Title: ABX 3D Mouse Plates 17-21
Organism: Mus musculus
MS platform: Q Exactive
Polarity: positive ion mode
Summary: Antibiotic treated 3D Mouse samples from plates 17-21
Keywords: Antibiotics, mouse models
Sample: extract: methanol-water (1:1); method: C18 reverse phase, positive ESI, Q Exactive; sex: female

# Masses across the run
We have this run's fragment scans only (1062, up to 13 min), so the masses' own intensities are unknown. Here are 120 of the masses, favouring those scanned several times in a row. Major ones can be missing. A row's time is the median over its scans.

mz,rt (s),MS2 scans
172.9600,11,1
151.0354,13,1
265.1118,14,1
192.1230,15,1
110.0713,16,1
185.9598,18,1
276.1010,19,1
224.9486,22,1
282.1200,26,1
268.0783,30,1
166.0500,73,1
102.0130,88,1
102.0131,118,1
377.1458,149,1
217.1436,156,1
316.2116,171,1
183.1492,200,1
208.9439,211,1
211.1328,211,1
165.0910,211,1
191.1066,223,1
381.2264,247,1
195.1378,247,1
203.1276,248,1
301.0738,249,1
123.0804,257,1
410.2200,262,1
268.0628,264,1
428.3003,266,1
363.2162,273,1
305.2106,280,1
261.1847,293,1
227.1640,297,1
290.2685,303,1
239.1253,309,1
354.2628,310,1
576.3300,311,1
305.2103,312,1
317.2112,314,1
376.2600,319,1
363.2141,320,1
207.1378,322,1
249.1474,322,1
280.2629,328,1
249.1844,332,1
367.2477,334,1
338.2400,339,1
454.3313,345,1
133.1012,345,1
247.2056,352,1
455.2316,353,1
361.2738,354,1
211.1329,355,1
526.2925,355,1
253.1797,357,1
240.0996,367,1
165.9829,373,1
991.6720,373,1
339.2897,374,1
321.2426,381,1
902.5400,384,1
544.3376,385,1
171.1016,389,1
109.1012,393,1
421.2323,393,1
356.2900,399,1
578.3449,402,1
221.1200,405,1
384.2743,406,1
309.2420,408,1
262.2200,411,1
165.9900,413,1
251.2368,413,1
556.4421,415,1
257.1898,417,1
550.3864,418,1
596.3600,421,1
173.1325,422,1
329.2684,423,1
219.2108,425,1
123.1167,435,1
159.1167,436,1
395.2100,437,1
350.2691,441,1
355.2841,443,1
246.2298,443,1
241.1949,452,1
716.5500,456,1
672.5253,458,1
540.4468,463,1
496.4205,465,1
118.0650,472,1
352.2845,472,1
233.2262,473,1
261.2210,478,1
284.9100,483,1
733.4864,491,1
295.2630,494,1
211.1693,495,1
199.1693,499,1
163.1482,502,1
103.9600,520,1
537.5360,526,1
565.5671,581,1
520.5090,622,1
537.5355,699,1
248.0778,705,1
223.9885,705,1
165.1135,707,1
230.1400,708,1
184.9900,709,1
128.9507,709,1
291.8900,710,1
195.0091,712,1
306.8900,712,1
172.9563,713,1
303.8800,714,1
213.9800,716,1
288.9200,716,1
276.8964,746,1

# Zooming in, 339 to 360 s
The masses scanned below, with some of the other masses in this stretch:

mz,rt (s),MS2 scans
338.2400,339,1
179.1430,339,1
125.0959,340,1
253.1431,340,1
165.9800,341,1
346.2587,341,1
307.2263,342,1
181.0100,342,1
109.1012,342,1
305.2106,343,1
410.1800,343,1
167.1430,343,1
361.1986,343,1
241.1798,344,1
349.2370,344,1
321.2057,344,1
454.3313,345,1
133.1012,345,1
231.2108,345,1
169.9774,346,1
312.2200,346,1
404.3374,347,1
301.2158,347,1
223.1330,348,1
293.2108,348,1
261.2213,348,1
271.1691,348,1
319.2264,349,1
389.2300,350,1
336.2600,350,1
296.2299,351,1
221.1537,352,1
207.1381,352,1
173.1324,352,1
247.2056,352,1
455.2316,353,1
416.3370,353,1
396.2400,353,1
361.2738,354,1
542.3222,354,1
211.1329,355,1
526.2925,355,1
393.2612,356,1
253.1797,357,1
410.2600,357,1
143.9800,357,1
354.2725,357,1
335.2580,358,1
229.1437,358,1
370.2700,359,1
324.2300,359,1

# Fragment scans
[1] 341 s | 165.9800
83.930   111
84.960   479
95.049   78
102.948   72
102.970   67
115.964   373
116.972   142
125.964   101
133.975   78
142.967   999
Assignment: Likely inorganic or metal-containing ion.

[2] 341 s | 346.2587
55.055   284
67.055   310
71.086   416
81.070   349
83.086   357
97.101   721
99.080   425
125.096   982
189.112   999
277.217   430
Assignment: Composition C18H36NO5+; not identified further.

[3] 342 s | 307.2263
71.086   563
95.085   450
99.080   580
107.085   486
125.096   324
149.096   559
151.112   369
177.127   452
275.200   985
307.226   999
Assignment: Fragments: 275.200 C18H27O2+, 149.096 C10H13O+, 99.080 C6H11O+, 71.086 C5H11+. Composition C19H31O3+; not identified further.

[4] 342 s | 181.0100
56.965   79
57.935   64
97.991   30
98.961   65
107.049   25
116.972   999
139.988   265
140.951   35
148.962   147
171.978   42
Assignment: Likely inorganic or metal-containing ion.

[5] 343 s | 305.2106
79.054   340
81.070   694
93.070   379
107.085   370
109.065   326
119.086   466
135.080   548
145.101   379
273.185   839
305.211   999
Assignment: Assigned product ions: 145.101 C11H13+, 135.080 C9H11O+, 119.086 C9H11+, 107.085 C8H11+, 93.070 C7H9+, 81.070 C6H9+. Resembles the [M+H-H2O]+ spectrum of FA 18:3;O2 (m/z 293.2111); the precursor differs by +C. That gives C19H29O3+. Treat the relationship as a lead only.

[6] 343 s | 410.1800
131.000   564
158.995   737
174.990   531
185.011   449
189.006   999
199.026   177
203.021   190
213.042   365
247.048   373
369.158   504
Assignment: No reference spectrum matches. Formula: undetermined.

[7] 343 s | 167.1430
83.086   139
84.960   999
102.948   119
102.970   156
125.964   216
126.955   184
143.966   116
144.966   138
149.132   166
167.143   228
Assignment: Assigned ions: 149.132 C11H17+, 83.086 C6H11+. Composition C11H19O+; not identified further. Some main peaks are unassigned, so the spectrum may be mixed.

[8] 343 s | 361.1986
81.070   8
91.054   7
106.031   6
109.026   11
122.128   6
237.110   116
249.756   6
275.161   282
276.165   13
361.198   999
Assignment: Assigned ions: 275.161 C15H24NaO3+, 237.110 C11H18NaO4+. Ion C19H30NaO5+, likely [M+Na]+ of C19H30O5; structure open.

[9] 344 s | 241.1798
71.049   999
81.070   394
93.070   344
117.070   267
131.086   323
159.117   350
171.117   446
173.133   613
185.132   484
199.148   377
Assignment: Fragment formulas: 173.133 C13H17+, 171.117 C13H15+, 81.070 C6H9+, 71.049 C4H7O+. Tentative composition C14H25O3+.

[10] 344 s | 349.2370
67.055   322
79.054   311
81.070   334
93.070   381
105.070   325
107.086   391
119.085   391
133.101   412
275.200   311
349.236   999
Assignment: Assigned ions: 133.101 C10H13+, 119.085 C9H11+, 107.086 C8H11+, 93.070 C7H9+. Composition C21H33O4+; not identified further.
Candidates for C21H34O5 [M+H-H2O]+, with the chance of each:
  CCC=CCC1C(=O)C=CC1CCCCCCCC(=O)OCC(O)CO 0.22
  none of these 0.78

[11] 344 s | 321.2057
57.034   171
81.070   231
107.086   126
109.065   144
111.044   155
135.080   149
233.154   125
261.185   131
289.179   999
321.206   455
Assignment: Peaks explained: 289.179 C18H25O3+, 135.080 C9H11O+, 111.044 C6H7O2+, 109.065 C7H9O+, 81.070 C6H9+, 57.034 C3H5O+. Composition C19H29O4+; not identified further.
Candidates for C19H28O4 [M+H]+, with the chance of each:
  CCC(=O)C=CC1=C(CCCCCCCC(=O)OC)C(=O)CC1 0.11
  CCC1=C(C=CC(=O)CCCCCCCC(=O)OC)CCC1=O 0.08
  none of these 0.81

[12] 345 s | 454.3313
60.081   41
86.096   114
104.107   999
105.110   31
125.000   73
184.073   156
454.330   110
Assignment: Peaks explained: 184.073 C5H15NO4P+, 104.107 C5H14NO+. Probably LPC O-14:0, C22H48NO6P, as [M+H]+.

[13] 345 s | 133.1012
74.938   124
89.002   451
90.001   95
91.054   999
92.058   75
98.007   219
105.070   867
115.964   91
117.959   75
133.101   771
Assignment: Composition C10H13+; not identified further.

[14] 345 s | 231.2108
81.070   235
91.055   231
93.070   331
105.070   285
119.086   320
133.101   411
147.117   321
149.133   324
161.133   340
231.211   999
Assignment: Assigned product ions: 161.133 C12H17+, 149.133 C11H17+, 133.101 C10H13+, 93.070 C7H9+. Composition C17H27+; not identified further.

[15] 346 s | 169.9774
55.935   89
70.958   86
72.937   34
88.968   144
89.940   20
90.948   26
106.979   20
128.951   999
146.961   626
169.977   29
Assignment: Likely inorganic or metal-containing ion.

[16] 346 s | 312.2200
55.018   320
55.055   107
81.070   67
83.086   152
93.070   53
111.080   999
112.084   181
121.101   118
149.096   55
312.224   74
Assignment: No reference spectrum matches. Formula: undetermined. By mass alone: 121.101 C9H13+, 111.080 C7H11O+, 83.086 C6H11+, 55.055 C4H7+, 55.018 C3H3O+.

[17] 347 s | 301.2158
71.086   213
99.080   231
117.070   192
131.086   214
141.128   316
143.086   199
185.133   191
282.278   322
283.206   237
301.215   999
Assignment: Assigned product ions: 283.206 C20H27O+, 141.128 C9H17O+, 131.086 C10H11+, 99.080 C6H11O+. Composition C20H29O2+; not identified further.

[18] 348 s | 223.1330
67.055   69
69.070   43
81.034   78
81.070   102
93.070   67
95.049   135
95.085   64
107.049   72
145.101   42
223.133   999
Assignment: Assigned product ions: 107.049 C7H7O+, 95.049 C6H7O+, 93.070 C7H9+, 81.070 C6H9+, 81.034 C5H5O+, 67.055 C5H7+. Composition C13H19O3+; not identified further.

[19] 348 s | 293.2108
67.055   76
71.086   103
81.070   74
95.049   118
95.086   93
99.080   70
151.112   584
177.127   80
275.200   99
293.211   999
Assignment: Assigned product ions: 275.200 C18H27O2+, 151.112 C10H15O+, 95.049 C6H7O+, 71.086 C5H11+. Composition C18H29O3+; not identified further.

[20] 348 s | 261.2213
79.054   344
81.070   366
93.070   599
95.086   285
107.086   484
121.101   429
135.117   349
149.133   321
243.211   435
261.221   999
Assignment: Assigned product ions: 107.086 C8H11+, 93.070 C7H9+. Composition C18H29O+; not identified further.

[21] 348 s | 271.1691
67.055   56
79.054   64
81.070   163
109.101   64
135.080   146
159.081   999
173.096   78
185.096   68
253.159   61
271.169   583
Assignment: Fragments: 159.081 C11H11O+, 81.070 C6H9+. Composition C18H23O2+; not identified further.

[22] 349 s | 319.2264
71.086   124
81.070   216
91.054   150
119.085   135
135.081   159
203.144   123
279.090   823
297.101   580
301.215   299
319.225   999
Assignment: Assigned ions: 135.081 C9H11O+, 91.054 C7H7+, 81.070 C6H9+. Composition C20H31O3+; not identified further.

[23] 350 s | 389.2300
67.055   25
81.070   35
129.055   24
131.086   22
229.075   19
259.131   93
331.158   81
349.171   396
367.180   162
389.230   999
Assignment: Composition C21H34NaO5+; not identified further. This scan alone may not settle the call.

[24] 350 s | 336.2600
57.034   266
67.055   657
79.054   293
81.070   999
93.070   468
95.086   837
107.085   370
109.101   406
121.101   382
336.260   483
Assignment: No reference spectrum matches. Formula: undetermined. By mass alone: 109.101 C8H13+, 95.086 C7H11+, 93.070 C7H9+, 81.070 C6H9+, 67.055 C5H7+.

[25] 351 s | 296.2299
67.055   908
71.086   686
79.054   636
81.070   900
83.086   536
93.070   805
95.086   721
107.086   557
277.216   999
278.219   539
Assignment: A weak lead: FA 18:3;O, C18H30O3, [M+H]+. The selected precursor is its M+1 isotope peak.

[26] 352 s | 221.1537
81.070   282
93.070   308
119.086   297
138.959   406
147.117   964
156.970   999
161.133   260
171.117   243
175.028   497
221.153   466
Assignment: Fragments: 147.117 C11H15+, 119.086 C9H11+, 93.070 C7H9+. Composition C14H21O2+; not identified further.

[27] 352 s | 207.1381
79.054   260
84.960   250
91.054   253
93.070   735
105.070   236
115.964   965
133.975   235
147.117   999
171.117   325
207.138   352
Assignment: Composition C13H19O2+; not identified further.

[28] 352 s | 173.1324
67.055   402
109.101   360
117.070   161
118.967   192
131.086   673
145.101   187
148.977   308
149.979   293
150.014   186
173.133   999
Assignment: Assigned product ions: 145.101 C11H13+, 131.086 C10H11+, 117.070 C9H9+, 109.101 C8H13+, 67.055 C5H7+. Composition C13H17+; not identified further.
Candidates for C13H18O [M+H-H2O]+, with the chance of each:
  1,4,4-trimethyl-2,3-dihydronaphthalen-1-ol, CC1(C)CCC(C)(O)c2ccccc21 0.08
  2-(5,6,7,8-tetrahydronaphthalen-2-yl)propan-2-ol, CC(C)(O)c1ccc2c(c1)CCCC2 0.05
  4-(4-propan-2-ylphenyl)but-3-en-2-ol, CC(O)C=Cc1ccc(C(C)C)cc1 0.05
  2,2,3,3-tetramethyl-1H-inden-1-ol, CC1(C)c2ccccc2C(O)C1(C)C 0.04
  none of these 0.78

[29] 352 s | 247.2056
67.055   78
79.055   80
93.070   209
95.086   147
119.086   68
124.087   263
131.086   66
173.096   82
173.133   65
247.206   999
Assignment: Composition C17H27O+; not identified further. This scan alone may not settle the call.

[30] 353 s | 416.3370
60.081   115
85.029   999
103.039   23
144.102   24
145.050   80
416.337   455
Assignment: Assigned ions: 145.050 C6H9O4+, 85.029 C4H5O2+, 60.081 C3H10N+. Level 3: CAR 16:0;O | C23H45NO5 | [M+H]+.

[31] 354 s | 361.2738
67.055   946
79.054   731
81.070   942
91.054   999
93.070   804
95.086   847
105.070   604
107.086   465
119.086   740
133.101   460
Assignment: Assigned ions: 91.054 C7H7+, 67.055 C5H7+. Composition C23H37O3+; not identified further.

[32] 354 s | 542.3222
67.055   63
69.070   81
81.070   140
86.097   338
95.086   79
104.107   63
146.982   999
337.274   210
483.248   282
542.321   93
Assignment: Ion C26H50NNaO7P+, likely [M+Na]+ of C26H50NO7P; structure open.

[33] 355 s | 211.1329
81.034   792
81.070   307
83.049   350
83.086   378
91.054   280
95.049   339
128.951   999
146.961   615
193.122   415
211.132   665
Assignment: Fragment formulas: 193.122 C12H17O2+, 83.086 C6H11+, 83.049 C5H7O+, 81.034 C5H5O+. Ion C12H19O3+, likely [M+H]+ of C12H18O3; structure open.
Candidates for C12H18O3 [M+H]+, with the chance of each:
  2-furan-octanoic acid, O=C(O)CCCCCCCc1ccco1 0.44
  none of these 0.56

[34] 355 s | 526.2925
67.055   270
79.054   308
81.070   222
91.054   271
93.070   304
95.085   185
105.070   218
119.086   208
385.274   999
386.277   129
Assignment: Peaks explained: 385.274 C25H37O3+, 93.070 C7H9+, 91.054 C7H7+, 81.070 C6H9+, 79.054 C6H7+, 67.055 C5H7+. Fragments are those of a lysophosphatidylethanolamine. Mass fits LPE 22:6, C27H44NO7P, as [M+H]+.

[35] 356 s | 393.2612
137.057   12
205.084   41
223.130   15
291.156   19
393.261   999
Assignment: Peaks explained: 291.156 C15H24NaO4+, 223.130 C11H20NaO3+, 205.084 C10H14NaO3+, 137.057 C6H10NaO2+. Tentative composition C21H38NaO5+.

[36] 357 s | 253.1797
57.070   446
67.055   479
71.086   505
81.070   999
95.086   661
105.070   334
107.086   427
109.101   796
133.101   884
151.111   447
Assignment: Composition C15H25O3+; not identified further.

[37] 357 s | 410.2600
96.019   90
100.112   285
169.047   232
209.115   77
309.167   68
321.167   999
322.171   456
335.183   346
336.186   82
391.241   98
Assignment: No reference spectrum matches. Formula: undetermined. By mass alone: 100.112 C6H14N+, 96.019 C3H2N3O+.

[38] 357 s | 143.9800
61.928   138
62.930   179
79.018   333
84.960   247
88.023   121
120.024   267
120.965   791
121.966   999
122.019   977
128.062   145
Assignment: Likely inorganic or metal-containing ion.

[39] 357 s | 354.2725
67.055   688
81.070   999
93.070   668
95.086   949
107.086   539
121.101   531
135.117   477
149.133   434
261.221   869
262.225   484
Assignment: A weak lead: MG 18:3, C21H36O4, [M+H]+. The selected precursor is its M+1 isotope peak.

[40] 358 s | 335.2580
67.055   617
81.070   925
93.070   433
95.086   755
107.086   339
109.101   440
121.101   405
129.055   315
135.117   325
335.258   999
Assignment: Fragment formulas: 95.086 C7H11+, 81.070 C6H9+. Composition C21H35O3+; not identified further.

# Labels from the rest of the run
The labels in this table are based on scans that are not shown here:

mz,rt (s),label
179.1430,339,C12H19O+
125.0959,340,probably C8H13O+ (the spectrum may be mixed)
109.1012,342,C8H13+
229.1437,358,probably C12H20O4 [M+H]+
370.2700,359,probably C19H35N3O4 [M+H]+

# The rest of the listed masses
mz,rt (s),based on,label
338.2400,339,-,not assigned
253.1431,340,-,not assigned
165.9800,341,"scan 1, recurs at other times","probably an inorganic or metal-containing ion (perhaps background, or a peak's tail)"
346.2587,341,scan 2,C18H36NO5+
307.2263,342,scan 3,C19H31O3+
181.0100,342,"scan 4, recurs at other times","probably an inorganic or metal-containing ion (perhaps background, or a peak's tail)"
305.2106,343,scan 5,C19H29O3+
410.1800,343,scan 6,not assigned
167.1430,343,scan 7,probably C11H19O+ (the spectrum may be mixed)
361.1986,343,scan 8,probably C19H30O5 [M+Na]+
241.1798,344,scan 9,tentatively C14H25O3+
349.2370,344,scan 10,C21H33O4+
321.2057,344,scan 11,C19H29O4+
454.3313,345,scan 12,"likely LPC O-14:0, C22H48NO6P [M+H]+"
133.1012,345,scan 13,C10H13+
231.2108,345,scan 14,C17H27+
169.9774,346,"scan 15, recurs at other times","probably an inorganic or metal-containing ion (perhaps background, or a peak's tail)"
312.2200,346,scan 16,not assigned
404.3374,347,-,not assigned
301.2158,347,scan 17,C20H29O2+
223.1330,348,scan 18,C13H19O3+
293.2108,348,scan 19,C18H29O3+
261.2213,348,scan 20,C18H29O+
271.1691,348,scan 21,C18H23O2+
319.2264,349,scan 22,probably C20H31O3+
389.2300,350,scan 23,probably C21H34NaO5+
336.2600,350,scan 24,not assigned
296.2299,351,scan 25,perhaps an isotope peak of C18H31O3+
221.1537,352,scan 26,C14H21O2+
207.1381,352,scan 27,C13H19O2+
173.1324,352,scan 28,C13H17+
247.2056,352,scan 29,probably C17H27O+
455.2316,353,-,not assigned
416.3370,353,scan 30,"CAR 16:0;O, C23H45NO5 [M+H]+"
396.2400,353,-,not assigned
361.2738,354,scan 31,C23H37O3+
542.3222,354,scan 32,probably C26H50NO7P [M+Na]+
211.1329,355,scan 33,probably C12H18O3 [M+H]+
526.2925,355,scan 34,"LPE 22:6, C27H44NO7P [M+H]+"
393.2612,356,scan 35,tentatively C21H38NaO5+
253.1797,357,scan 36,C15H25O3+
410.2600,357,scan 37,not assigned
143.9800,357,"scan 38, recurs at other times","probably an inorganic or metal-containing ion (perhaps background, or a peak's tail)"
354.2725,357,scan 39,perhaps an isotope peak of C21H37O4+
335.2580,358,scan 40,C21H35O3+
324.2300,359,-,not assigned